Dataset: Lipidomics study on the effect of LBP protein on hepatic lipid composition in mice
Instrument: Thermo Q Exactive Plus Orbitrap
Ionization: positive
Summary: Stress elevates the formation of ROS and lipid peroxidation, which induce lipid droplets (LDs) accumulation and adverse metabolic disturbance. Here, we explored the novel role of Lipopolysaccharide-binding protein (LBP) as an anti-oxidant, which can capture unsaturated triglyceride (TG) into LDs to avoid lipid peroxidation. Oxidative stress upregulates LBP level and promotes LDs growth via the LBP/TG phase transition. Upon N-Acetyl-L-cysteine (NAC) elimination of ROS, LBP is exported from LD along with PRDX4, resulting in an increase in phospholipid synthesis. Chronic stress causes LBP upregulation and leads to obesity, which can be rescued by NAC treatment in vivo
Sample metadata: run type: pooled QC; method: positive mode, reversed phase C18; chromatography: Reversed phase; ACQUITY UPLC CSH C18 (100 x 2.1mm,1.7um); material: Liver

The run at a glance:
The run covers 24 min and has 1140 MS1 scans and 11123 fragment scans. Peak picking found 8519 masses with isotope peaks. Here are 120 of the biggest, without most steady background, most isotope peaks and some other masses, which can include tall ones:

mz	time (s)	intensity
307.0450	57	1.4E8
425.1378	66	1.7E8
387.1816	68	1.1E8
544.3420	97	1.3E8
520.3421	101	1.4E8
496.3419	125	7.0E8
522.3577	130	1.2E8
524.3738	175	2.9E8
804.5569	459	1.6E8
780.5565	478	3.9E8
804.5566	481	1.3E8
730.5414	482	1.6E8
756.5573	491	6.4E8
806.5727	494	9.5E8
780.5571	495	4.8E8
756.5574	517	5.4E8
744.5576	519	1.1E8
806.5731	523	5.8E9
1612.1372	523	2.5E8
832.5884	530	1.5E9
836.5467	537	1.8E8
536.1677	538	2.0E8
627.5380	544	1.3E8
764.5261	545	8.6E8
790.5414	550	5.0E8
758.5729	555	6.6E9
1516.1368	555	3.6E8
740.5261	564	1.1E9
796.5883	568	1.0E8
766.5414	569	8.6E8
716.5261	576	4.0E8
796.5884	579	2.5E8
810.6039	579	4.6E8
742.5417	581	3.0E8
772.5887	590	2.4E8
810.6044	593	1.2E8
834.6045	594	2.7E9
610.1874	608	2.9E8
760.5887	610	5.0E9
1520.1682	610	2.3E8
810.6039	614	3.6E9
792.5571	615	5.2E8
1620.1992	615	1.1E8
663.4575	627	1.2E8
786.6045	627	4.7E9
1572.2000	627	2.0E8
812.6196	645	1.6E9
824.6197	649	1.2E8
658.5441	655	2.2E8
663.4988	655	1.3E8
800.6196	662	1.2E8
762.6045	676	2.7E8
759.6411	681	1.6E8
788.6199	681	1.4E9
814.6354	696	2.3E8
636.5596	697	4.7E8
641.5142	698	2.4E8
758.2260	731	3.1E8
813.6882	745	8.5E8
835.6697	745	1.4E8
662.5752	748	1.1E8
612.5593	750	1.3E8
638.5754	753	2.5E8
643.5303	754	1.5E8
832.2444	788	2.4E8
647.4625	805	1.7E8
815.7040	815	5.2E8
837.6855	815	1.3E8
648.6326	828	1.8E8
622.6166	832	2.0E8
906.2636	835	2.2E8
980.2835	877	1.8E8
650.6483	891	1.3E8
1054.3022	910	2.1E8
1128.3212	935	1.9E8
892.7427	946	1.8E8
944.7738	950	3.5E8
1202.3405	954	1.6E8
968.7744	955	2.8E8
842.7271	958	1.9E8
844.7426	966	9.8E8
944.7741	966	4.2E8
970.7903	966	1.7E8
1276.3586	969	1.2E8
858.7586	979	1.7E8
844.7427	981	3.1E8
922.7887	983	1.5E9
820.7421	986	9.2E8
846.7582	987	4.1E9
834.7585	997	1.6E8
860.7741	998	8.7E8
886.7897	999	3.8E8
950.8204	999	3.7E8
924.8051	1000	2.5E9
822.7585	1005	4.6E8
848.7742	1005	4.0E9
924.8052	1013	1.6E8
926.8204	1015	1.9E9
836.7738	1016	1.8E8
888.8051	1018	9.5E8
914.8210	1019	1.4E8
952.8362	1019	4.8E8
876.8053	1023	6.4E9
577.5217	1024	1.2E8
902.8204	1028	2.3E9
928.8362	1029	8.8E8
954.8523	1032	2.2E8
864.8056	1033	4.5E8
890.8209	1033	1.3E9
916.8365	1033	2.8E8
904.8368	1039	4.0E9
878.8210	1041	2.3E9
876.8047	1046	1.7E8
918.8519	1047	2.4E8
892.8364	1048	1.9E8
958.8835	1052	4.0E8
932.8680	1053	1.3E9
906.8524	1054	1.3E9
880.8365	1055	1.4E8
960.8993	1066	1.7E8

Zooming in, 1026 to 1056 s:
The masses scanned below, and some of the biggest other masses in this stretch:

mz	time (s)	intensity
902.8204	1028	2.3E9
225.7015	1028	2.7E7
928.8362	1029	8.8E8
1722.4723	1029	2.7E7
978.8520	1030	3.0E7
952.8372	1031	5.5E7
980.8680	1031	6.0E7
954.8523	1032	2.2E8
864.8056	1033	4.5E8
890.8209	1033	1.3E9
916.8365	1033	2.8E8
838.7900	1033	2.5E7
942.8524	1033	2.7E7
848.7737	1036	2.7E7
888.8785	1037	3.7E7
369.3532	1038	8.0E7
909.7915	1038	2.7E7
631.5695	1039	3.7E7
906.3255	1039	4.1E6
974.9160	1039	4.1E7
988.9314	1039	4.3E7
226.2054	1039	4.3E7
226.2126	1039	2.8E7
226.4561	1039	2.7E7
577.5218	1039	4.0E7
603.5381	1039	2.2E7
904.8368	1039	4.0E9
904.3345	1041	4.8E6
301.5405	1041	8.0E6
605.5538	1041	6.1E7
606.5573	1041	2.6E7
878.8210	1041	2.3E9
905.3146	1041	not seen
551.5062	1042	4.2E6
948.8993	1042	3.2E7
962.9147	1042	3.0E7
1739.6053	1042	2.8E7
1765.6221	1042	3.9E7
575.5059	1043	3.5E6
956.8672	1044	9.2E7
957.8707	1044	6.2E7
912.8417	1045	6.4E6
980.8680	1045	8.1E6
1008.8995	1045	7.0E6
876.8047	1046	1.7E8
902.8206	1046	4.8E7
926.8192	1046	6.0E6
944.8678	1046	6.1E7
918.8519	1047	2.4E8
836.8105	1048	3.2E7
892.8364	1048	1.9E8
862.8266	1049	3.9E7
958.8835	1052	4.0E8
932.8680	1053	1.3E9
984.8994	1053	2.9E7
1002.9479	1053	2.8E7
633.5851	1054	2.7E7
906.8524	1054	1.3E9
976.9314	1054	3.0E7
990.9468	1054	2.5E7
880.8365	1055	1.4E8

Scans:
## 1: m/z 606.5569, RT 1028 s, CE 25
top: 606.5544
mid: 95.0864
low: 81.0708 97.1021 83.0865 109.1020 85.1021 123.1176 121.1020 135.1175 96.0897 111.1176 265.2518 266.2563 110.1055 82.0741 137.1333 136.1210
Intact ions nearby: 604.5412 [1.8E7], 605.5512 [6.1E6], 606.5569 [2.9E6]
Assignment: Ion formula probably C39H73O4+.

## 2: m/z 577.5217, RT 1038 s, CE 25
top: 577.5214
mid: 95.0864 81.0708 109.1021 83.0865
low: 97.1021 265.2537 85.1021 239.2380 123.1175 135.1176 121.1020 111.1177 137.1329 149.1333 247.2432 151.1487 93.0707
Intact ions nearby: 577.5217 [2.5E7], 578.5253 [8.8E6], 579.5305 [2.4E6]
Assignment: Composition C37H69O4+; not identified further. Estimated probability 1.00. Likely class: Glycerolipids.
Peaks:
- 577.5214 = precursor
- 247.2432 = C18H31+
- 239.2380 = C16H31O+
- 151.1487 = C11H19+
- 149.1333 = C11H17+
- 137.1329 = C10H17+
- 135.1176 = C10H15+
- 123.1175 = C9H15+
- 121.1020 = C9H13+
- 111.1177 = C8H15+
- 109.1021 = C8H13+
- 97.1021 = C7H13+
- 95.0864 = C7H11+
- 93.0707 = C7H9+
- 85.1021 = C6H13+
- 83.0865 = C6H11+
- 81.0708 = C6H9+

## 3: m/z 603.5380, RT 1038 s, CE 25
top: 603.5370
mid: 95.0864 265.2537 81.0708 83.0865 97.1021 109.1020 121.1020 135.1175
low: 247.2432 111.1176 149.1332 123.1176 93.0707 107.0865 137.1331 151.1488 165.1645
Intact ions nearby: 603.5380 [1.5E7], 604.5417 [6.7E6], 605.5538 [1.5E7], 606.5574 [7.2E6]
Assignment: Ion C39H71O4+, likely [M+H-H2O]+ of C39H72O5; structure open. Estimated probability 0.94. Likely class: Glycerolipids.
Peaks:
- 603.5370 = precursor
- 247.2432 = C18H31+
- 165.1645 = C12H21+
- 151.1488 = C11H19+
- 149.1332 = C11H17+
- 137.1331 = C10H17+
- 135.1175 = C10H15+
- 123.1176 = C9H15+
- 121.1020 = C9H13+
- 111.1176 = C8H15+
- 109.1020 = C8H13+
- 107.0865 = C8H11+
- 97.1021 = C7H13+
- 95.0864 = C7H11+
- 93.0707 = C7H9+
- 83.0865 = C6H11+
- 81.0708 = C6H9+

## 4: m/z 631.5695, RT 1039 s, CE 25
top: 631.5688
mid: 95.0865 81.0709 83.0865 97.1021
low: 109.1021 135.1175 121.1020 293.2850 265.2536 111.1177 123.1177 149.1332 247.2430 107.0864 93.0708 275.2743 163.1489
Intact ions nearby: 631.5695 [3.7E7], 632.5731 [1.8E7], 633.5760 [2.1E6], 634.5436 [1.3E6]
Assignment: Composition C41H75O4+; not identified further. Estimated probability 0.95. Likely class: Glycerolipids.
Peaks:
- 631.5688 = precursor
- 163.1489 = C12H19+
- 149.1332 = C11H17+
- 135.1175 = C10H15+
- 123.1177 = C9H15+
- 121.1020 = C9H13+
- 111.1177 = C8H15+
- 109.1021 = C8H13+
- 107.0864 = C8H11+
- 97.1021 = C7H13+
- 95.0865 = C7H11+
- 93.0708 = C7H9+
- 83.0865 = C6H11+
- 81.0709 = C6H9+

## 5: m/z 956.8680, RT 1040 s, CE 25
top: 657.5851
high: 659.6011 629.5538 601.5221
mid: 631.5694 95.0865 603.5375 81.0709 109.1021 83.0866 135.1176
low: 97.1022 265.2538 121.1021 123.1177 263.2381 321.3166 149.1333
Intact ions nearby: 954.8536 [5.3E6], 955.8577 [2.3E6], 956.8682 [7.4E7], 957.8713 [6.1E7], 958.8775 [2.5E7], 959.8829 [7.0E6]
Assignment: Lipid: TG 58:4 (C61H110O6, [M+NH4]+).
Peaks:
- 659.6011 = C43H79O4+
- 657.5851 = C43H77O4+
- 631.5694 = C41H75O4+
- 629.5538 = C41H73O4+
- 603.5375 = C39H71O4+
- 601.5221 = C39H69O4+
- 265.2538 = C18H33O+
- 149.1333 = C11H17+
- 135.1176 = C10H15+
- 123.1177 = C9H15+
- 121.1021 = C9H13+
- 109.1021 = C8H13+
- 97.1022 = C7H13+
- 95.0865 = C7H11+
- 83.0866 = C6H11+
- 81.0709 = C6H9+

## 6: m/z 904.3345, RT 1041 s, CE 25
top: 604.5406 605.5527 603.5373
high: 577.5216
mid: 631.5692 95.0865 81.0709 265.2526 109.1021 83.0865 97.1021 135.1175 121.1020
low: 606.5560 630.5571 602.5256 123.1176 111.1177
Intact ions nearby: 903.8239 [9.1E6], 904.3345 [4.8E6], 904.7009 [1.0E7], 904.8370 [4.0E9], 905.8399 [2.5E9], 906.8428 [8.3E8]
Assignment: Low-mass fragments fit 135.1175 C10H15+, 123.1176 C9H15+, 121.1020 C9H13+, 111.1177 C8H15+, 109.1021 C8H13+, 97.1021 C7H13+, 95.0865 C7H11+, 83.0865 C6H11+, 81.0709 C6H9+. The spectrum may be mixed.

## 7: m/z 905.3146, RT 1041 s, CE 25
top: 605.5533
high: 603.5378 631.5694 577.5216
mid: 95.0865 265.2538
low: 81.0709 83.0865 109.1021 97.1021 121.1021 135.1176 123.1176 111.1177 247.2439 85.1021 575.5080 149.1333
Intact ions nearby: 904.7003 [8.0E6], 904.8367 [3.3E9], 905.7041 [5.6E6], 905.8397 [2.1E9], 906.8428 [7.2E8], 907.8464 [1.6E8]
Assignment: Low-mass fragments fit 135.1176 C10H15+, 121.1021 C9H13+, 109.1021 C8H13+, 97.1021 C7H13+, 95.0865 C7H11+, 83.0865 C6H11+, 81.0709 C6H9+.

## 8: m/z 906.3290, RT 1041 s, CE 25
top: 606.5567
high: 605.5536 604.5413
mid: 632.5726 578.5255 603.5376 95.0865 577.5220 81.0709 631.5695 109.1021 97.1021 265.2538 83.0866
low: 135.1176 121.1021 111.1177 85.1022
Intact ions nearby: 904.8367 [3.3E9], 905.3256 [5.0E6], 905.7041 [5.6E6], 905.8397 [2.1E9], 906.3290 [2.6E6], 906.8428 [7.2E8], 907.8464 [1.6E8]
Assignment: Low-mass fragments fit 135.1176 C10H15+, 121.1021 C9H13+, 111.1177 C8H15+, 109.1021 C8H13+, 97.1021 C7H13+, 95.0865 C7H11+, 85.1022 C6H13+, 83.0866 C6H11+, 81.0709 C6H9+. The spectrum may be mixed.

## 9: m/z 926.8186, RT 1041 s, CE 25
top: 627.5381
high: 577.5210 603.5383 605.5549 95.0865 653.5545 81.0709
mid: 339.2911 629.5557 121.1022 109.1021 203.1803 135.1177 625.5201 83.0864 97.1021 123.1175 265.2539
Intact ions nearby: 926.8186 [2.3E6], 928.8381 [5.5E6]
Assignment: Ion formula probably C59H108NO6+.
Peaks:
- 653.5545 = C43H73O4+
- 629.5557 = C41H73O4+
- 627.5381 = C41H71O4+
- 605.5549 = C39H73O4+
- 603.5383 = C39H71O4+
- 339.2911 = C21H39O3+
- 265.2539 = C18H33O+
- 203.1803 = C15H23+
- 135.1177 = C10H15+
- 123.1175 = C9H15+
- 121.1022 = C9H13+
- 109.1021 = C8H13+
- 97.1021 = C7H13+
- 95.0865 = C7H11+
- 83.0864 = C6H11+
- 81.0709 = C6H9+

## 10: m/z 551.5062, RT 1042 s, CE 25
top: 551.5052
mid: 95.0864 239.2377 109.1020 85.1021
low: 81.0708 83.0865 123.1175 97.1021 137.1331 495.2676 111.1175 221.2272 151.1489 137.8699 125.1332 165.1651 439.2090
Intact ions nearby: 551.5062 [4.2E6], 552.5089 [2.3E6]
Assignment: Composition C35H67O4+; not identified further. Estimated probability 1.00. Likely class: Glycerolipids.
Peaks:
- 551.5052 = precursor
- 165.1651 = C12H21+
- 151.1489 = C11H19+
- 137.1331 = C10H17+
- 125.1332 = C9H17+
- 123.1175 = C9H15+
- 111.1175 = C8H15+
- 109.1020 = C8H13+
- 97.1021 = C7H13+
- 95.0864 = C7H11+
- 85.1021 = C6H13+
- 83.0865 = C6H11+
- 81.0708 = C6H9+

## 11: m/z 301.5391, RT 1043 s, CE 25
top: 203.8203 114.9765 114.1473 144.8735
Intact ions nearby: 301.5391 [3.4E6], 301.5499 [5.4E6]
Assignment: Likely inorganic or metal-containing ion. Estimated probability 0.65. The spectrum may be mixed.

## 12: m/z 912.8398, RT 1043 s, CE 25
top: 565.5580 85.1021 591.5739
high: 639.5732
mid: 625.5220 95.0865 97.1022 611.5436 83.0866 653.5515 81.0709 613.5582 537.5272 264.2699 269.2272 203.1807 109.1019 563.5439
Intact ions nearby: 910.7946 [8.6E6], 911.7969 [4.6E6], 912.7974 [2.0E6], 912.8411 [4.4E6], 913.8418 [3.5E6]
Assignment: Ion formula probably C59H110NO5+.
Peaks:
- 613.5582 = C41H73O3+
- 611.5436 = C41H71O3+
- 591.5739 = C39H75O3+
- 565.5580 = C37H73O3+
- 563.5439 = C37H71O3+
- 537.5272 = C35H69O3+
- 264.2699 = C18H34N+
- 203.1807 = C15H23+
- 109.1019 = C8H13+
- 97.1022 = C7H13+
- 95.0865 = C7H11+
- 85.1021 = C6H13+
- 83.0866 = C6H11+
- 81.0709 = C6H9+

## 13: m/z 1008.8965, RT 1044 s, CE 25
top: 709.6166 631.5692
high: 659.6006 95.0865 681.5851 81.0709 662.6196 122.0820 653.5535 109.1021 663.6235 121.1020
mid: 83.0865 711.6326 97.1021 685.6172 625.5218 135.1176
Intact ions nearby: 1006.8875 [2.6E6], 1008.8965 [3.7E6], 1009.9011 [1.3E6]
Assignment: Composition C65H118NO6+; not identified further. Estimated probability 0.99. Likely class: Glycerolipids.
Peaks:
- 711.6326 = C47H83O4+
- 709.6166 = C47H81O4+
- 685.6172 = C45H81O4+
- 681.5851 = C45H77O4+
- 659.6006 = C43H79O4+
- 653.5535 = C43H73O4+
- 631.5692 = C41H75O4+
- 625.5218 = C41H69O4+
- 135.1176 = C10H15+
- 121.1020 = C9H13+
- 109.1021 = C8H13+
- 97.1021 = C7H13+
- 95.0865 = C7H11+
- 83.0865 = C6H11+
- 81.0709 = C6H9+

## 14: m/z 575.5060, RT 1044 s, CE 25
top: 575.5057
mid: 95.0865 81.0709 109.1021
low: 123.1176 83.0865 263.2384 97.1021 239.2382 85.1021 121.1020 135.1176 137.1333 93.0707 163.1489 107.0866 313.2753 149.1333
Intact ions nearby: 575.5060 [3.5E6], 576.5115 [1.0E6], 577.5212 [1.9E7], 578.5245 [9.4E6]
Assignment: Ion formula probably C37H67O4+. This spectrum alone may not be enough to confirm it. Estimated probability 0.66.
Peaks:
- 575.5057 = precursor
- 313.2753 = C19H37O3+
- 263.2384 = C18H31O+
- 239.2382 = C16H31O+
- 163.1489 = C12H19+
- 149.1333 = C11H17+
- 137.1333 = C10H17+
- 135.1176 = C10H15+
- 123.1176 = C9H15+
- 121.1020 = C9H13+
- 109.1021 = C8H13+
- 107.0866 = C8H11+
- 97.1021 = C7H13+
- 95.0865 = C7H11+
- 93.0707 = C7H9+
- 85.1021 = C6H13+
- 83.0865 = C6H11+
- 81.0709 = C6H9+

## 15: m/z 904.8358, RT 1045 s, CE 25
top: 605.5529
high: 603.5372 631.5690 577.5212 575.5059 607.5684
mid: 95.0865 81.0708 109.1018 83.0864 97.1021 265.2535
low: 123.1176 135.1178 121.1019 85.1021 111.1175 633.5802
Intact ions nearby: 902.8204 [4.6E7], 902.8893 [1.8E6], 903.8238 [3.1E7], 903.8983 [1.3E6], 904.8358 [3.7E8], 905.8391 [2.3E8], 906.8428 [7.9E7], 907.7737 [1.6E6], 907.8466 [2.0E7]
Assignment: Lipid: TG 54:2 (C57H106O6, [M+NH4]+).
Peaks:
- 631.5690 = C41H75O4+
- 135.1178 = C10H15+
- 123.1176 = C9H15+
- 121.1019 = C9H13+
- 111.1175 = C8H15+
- 109.1018 = C8H13+
- 97.1021 = C7H13+
- 95.0865 = C7H11+
- 85.1021 = C6H13+
- 83.0864 = C6H11+
- 81.0708 = C6H9+

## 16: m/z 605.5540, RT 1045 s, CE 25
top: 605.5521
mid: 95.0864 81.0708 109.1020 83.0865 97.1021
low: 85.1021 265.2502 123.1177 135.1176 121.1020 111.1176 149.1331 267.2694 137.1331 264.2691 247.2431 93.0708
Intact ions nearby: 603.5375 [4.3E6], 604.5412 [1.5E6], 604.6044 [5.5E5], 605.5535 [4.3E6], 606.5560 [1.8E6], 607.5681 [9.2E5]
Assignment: Composition C39H73O4+; not identified further. Estimated probability 1.00. Likely class: Glycerolipids.
Peaks:
- 605.5521 = precursor
- 149.1331 = C11H17+
- 137.1331 = C10H17+
- 135.1176 = C10H15+
- 123.1177 = C9H15+
- 121.1020 = C9H13+
- 111.1176 = C8H15+
- 109.1020 = C8H13+
- 97.1021 = C7H13+
- 95.0864 = C7H11+
- 93.0708 = C7H9+
- 85.1021 = C6H13+
- 83.0865 = C6H11+
- 81.0708 = C6H9+

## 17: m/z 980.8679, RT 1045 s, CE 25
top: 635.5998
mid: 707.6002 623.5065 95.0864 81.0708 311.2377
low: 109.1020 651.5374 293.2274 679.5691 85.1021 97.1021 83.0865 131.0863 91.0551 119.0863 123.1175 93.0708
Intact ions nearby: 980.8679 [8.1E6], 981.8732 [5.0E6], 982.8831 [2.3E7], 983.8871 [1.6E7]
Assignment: triacylglycerol; TG 60:6; C63H110O6; [M+NH4]+.
Peaks:
- 679.5691 = C45H75O4+
- 623.5065 = C41H67O4+
- 131.0863 = C10H11+
- 123.1175 = C9H15+
- 119.0863 = C9H11+
- 109.1020 = C8H13+
- 97.1021 = C7H13+
- 95.0864 = C7H11+
- 93.0708 = C7H9+
- 91.0551 = C7H7+
- 85.1021 = C6H13+
- 83.0865 = C6H11+
- 81.0708 = C6H9+

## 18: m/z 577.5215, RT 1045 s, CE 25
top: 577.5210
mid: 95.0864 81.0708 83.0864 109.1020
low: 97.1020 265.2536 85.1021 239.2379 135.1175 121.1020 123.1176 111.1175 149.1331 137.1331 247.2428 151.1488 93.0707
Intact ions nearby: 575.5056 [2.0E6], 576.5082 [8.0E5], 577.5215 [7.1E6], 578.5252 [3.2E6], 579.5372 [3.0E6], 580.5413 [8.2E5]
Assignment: Composition C37H69O4+; not identified further. Estimated probability 1.00. Likely class: Glycerolipids.
Peaks:
- 577.5210 = precursor
- 151.1488 = C11H19+
- 149.1331 = C11H17+
- 137.1331 = C10H17+
- 135.1175 = C10H15+
- 123.1176 = C9H15+
- 121.1020 = C9H13+
- 111.1175 = C8H15+
- 109.1020 = C8H13+
- 97.1020 = C7H13+
- 95.0864 = C7H11+
- 93.0707 = C7H9+
- 85.1021 = C6H13+
- 83.0864 = C6H11+
- 81.0708 = C6H9+

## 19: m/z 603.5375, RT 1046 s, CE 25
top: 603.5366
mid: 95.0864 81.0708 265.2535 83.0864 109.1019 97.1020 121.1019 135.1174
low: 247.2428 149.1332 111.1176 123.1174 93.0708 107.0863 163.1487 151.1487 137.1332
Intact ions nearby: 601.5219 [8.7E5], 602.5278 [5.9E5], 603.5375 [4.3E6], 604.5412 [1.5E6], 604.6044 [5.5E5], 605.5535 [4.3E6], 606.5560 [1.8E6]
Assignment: Ion C39H71O4+, likely [M+H-H2O]+ of C39H72O5; structure open. Estimated probability 0.94. Likely class: Glycerolipids.
Peaks:
- 603.5366 = precursor
- 163.1487 = C12H19+
- 151.1487 = C11H19+
- 149.1332 = C11H17+
- 137.1332 = C10H17+
- 135.1174 = C10H15+
- 123.1174 = C9H15+
- 121.1019 = C9H13+
- 111.1176 = C8H15+
- 109.1019 = C8H13+
- 107.0863 = C8H11+
- 97.1020 = C7H13+
- 95.0864 = C7H11+
- 93.0708 = C7H9+
- 83.0864 = C6H11+
- 81.0708 = C6H9+

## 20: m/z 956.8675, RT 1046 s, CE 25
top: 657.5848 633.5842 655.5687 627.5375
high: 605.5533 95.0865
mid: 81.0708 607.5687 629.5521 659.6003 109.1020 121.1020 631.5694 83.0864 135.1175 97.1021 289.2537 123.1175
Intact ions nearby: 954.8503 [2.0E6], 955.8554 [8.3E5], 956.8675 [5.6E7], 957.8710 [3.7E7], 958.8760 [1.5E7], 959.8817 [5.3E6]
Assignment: Lipid: TG 58:4 (C61H110O6, [M+NH4]+).
Peaks:
- 659.6003 = C43H79O4+
- 657.5848 = C43H77O4+
- 631.5694 = C41H75O4+
- 627.5375 = C41H71O4+
- 607.5687 = C39H75O4+
- 605.5533 = C39H73O4+
- 135.1175 = C10H15+
- 123.1175 = C9H15+
- 121.1020 = C9H13+
- 109.1020 = C8H13+
- 97.1021 = C7H13+
- 95.0865 = C7H11+
- 83.0864 = C6H11+
- 81.0708 = C6H9+

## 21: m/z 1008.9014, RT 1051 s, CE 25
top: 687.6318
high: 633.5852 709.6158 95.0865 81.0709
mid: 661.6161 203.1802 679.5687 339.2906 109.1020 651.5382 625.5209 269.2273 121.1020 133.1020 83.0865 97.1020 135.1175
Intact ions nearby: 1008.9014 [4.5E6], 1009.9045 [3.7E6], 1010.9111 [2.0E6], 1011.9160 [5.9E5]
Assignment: Ion C65H118NO6+, likely [M+NH4]+ of C65H114O6; structure open. Estimated probability 0.98. Likely class: Glycerolipids.
Peaks:
- 687.6318 = C45H83O4+
- 661.6161 = C43H81O4+
- 651.5382 = C43H71O4+
- 633.5852 = C41H77O4+
- 203.1802 = C15H23+
- 135.1175 = C10H15+
- 133.1020 = C10H13+
- 121.1020 = C9H13+
- 109.1020 = C8H13+
- 97.1020 = C7H13+
- 95.0865 = C7H11+
- 83.0865 = C6H11+
- 81.0709 = C6H9+

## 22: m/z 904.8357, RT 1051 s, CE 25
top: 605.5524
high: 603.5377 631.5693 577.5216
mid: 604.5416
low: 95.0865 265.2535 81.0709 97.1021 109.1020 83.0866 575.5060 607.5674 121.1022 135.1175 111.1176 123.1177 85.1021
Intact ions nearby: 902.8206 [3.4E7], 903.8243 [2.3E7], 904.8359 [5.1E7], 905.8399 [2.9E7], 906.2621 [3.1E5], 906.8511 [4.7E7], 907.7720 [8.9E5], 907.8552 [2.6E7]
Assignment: triacylglycerol; TG 54:2; C57H106O6; [M+NH4]+.
Peaks:
- 631.5693 = C41H75O4+
- 603.5377 = C39H71O4+
- 577.5216 = C37H69O4+
- 575.5060 = C37H67O4+
- 121.1022 = C9H13+
- 109.1020 = C8H13+
- 97.1021 = C7H13+
- 95.0865 = C7H11+
- 83.0866 = C6H11+
- 81.0709 = C6H9+

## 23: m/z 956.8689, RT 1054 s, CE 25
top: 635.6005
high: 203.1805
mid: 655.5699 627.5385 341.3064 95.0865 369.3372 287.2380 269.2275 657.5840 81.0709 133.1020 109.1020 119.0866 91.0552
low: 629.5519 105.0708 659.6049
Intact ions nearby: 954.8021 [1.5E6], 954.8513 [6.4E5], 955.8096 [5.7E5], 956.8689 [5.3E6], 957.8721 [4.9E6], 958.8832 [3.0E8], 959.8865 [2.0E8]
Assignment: triacylglycerol; TG 58:4; C61H110O6; [M+NH4]+.
Peaks:
- 659.6049 = C43H79O4+
- 655.5699 = C43H75O4+
- 635.6005 = C41H79O4+
- 627.5385 = C41H71O4+
- 203.1805 = C15H23+
- 133.1020 = C10H13+
- 119.0866 = C9H11+
- 109.1020 = C8H13+
- 105.0708 = C8H9+
- 95.0865 = C7H11+
- 91.0552 = C7H7+
- 81.0709 = C6H9+

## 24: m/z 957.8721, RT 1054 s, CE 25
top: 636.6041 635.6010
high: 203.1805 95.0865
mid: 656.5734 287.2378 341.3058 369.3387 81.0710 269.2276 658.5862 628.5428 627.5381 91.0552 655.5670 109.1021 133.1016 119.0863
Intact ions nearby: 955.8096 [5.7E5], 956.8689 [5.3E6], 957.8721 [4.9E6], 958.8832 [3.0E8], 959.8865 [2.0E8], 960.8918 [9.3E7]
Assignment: Composition C61H114NO6+; not identified further. Estimated probability 0.94. Likely class: Glycerolipids. What was isolated is the M+1 isotope of that ion.

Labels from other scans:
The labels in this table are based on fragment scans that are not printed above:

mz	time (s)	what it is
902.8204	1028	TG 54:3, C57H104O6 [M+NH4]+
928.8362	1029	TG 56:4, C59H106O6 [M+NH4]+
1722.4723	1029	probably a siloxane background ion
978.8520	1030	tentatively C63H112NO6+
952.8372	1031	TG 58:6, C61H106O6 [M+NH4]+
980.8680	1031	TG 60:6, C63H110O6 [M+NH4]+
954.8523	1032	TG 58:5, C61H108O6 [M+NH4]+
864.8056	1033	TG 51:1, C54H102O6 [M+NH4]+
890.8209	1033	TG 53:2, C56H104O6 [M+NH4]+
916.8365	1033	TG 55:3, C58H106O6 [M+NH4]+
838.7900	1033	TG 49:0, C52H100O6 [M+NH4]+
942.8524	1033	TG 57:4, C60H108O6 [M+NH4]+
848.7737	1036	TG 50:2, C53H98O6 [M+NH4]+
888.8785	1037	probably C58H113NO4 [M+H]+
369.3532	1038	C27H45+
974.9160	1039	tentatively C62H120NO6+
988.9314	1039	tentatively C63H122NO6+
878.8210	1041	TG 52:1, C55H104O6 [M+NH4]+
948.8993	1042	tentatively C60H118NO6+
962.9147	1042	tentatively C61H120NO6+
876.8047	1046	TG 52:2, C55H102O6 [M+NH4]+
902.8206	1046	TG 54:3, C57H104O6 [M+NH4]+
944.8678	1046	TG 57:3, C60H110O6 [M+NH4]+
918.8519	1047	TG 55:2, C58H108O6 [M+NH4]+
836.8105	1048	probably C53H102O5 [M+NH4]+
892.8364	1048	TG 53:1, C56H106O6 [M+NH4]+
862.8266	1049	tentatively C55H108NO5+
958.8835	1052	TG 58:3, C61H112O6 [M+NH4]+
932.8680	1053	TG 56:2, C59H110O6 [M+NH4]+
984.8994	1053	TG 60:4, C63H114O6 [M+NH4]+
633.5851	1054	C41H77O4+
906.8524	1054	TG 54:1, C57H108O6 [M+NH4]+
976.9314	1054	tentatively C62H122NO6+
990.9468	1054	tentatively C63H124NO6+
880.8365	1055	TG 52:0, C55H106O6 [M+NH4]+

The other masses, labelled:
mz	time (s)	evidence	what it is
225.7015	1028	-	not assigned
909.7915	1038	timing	probably [M+Na]+ of the molecule that gives 904.8368 (TG 54:2)
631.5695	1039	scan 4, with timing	C41H75O4+, probably an in-source fragment of the molecule that gives 904.8368 (TG 54:2)
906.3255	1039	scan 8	not assigned
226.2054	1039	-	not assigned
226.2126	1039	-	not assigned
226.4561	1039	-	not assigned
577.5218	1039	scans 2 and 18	C37H69O4+
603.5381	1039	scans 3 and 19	probably C39H72O5 [M+H-H2O]+
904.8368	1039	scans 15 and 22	TG 54:2, C57H106O6 [M+NH4]+
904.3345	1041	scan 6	not assigned
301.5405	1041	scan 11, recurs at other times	probably an inorganic or metal-containing ion (perhaps background, or a peak's tail)
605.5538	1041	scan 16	C39H73O4+
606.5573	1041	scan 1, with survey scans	probably an isotope peak of 605.5538
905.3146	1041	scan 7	not assigned
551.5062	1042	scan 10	C35H67O4+
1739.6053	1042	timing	probably [2M+NH4]+ of the molecule that gives 878.8210 (TG 52:1)
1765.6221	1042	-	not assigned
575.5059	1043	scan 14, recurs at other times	tentatively C37H67O4+ (perhaps background, or a peak's tail)
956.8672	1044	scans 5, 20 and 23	TG 58:4, C61H110O6 [M+NH4]+
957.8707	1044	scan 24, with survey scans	probably an isotope peak of 956.8672
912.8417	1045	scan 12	tentatively C59H110NO5+
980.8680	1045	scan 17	TG 60:6, C63H110O6 [M+NH4]+
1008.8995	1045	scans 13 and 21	probably C65H114O6 [M+NH4]+
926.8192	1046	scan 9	tentatively C59H108NO6+
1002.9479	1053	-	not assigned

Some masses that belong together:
- At 1039 s, 3 masses probably come from one molecule, TG 54:2 (C57H106O6): 904.8368 [M+NH4]+, 909.7915 [M+Na]+ and 631.5695 fragment.
- At 1041 s, 2 masses probably come from one molecule, TG 52:1 (C55H104O6): 878.8210 [M+NH4]+ and 1739.6053 [2M+NH4]+.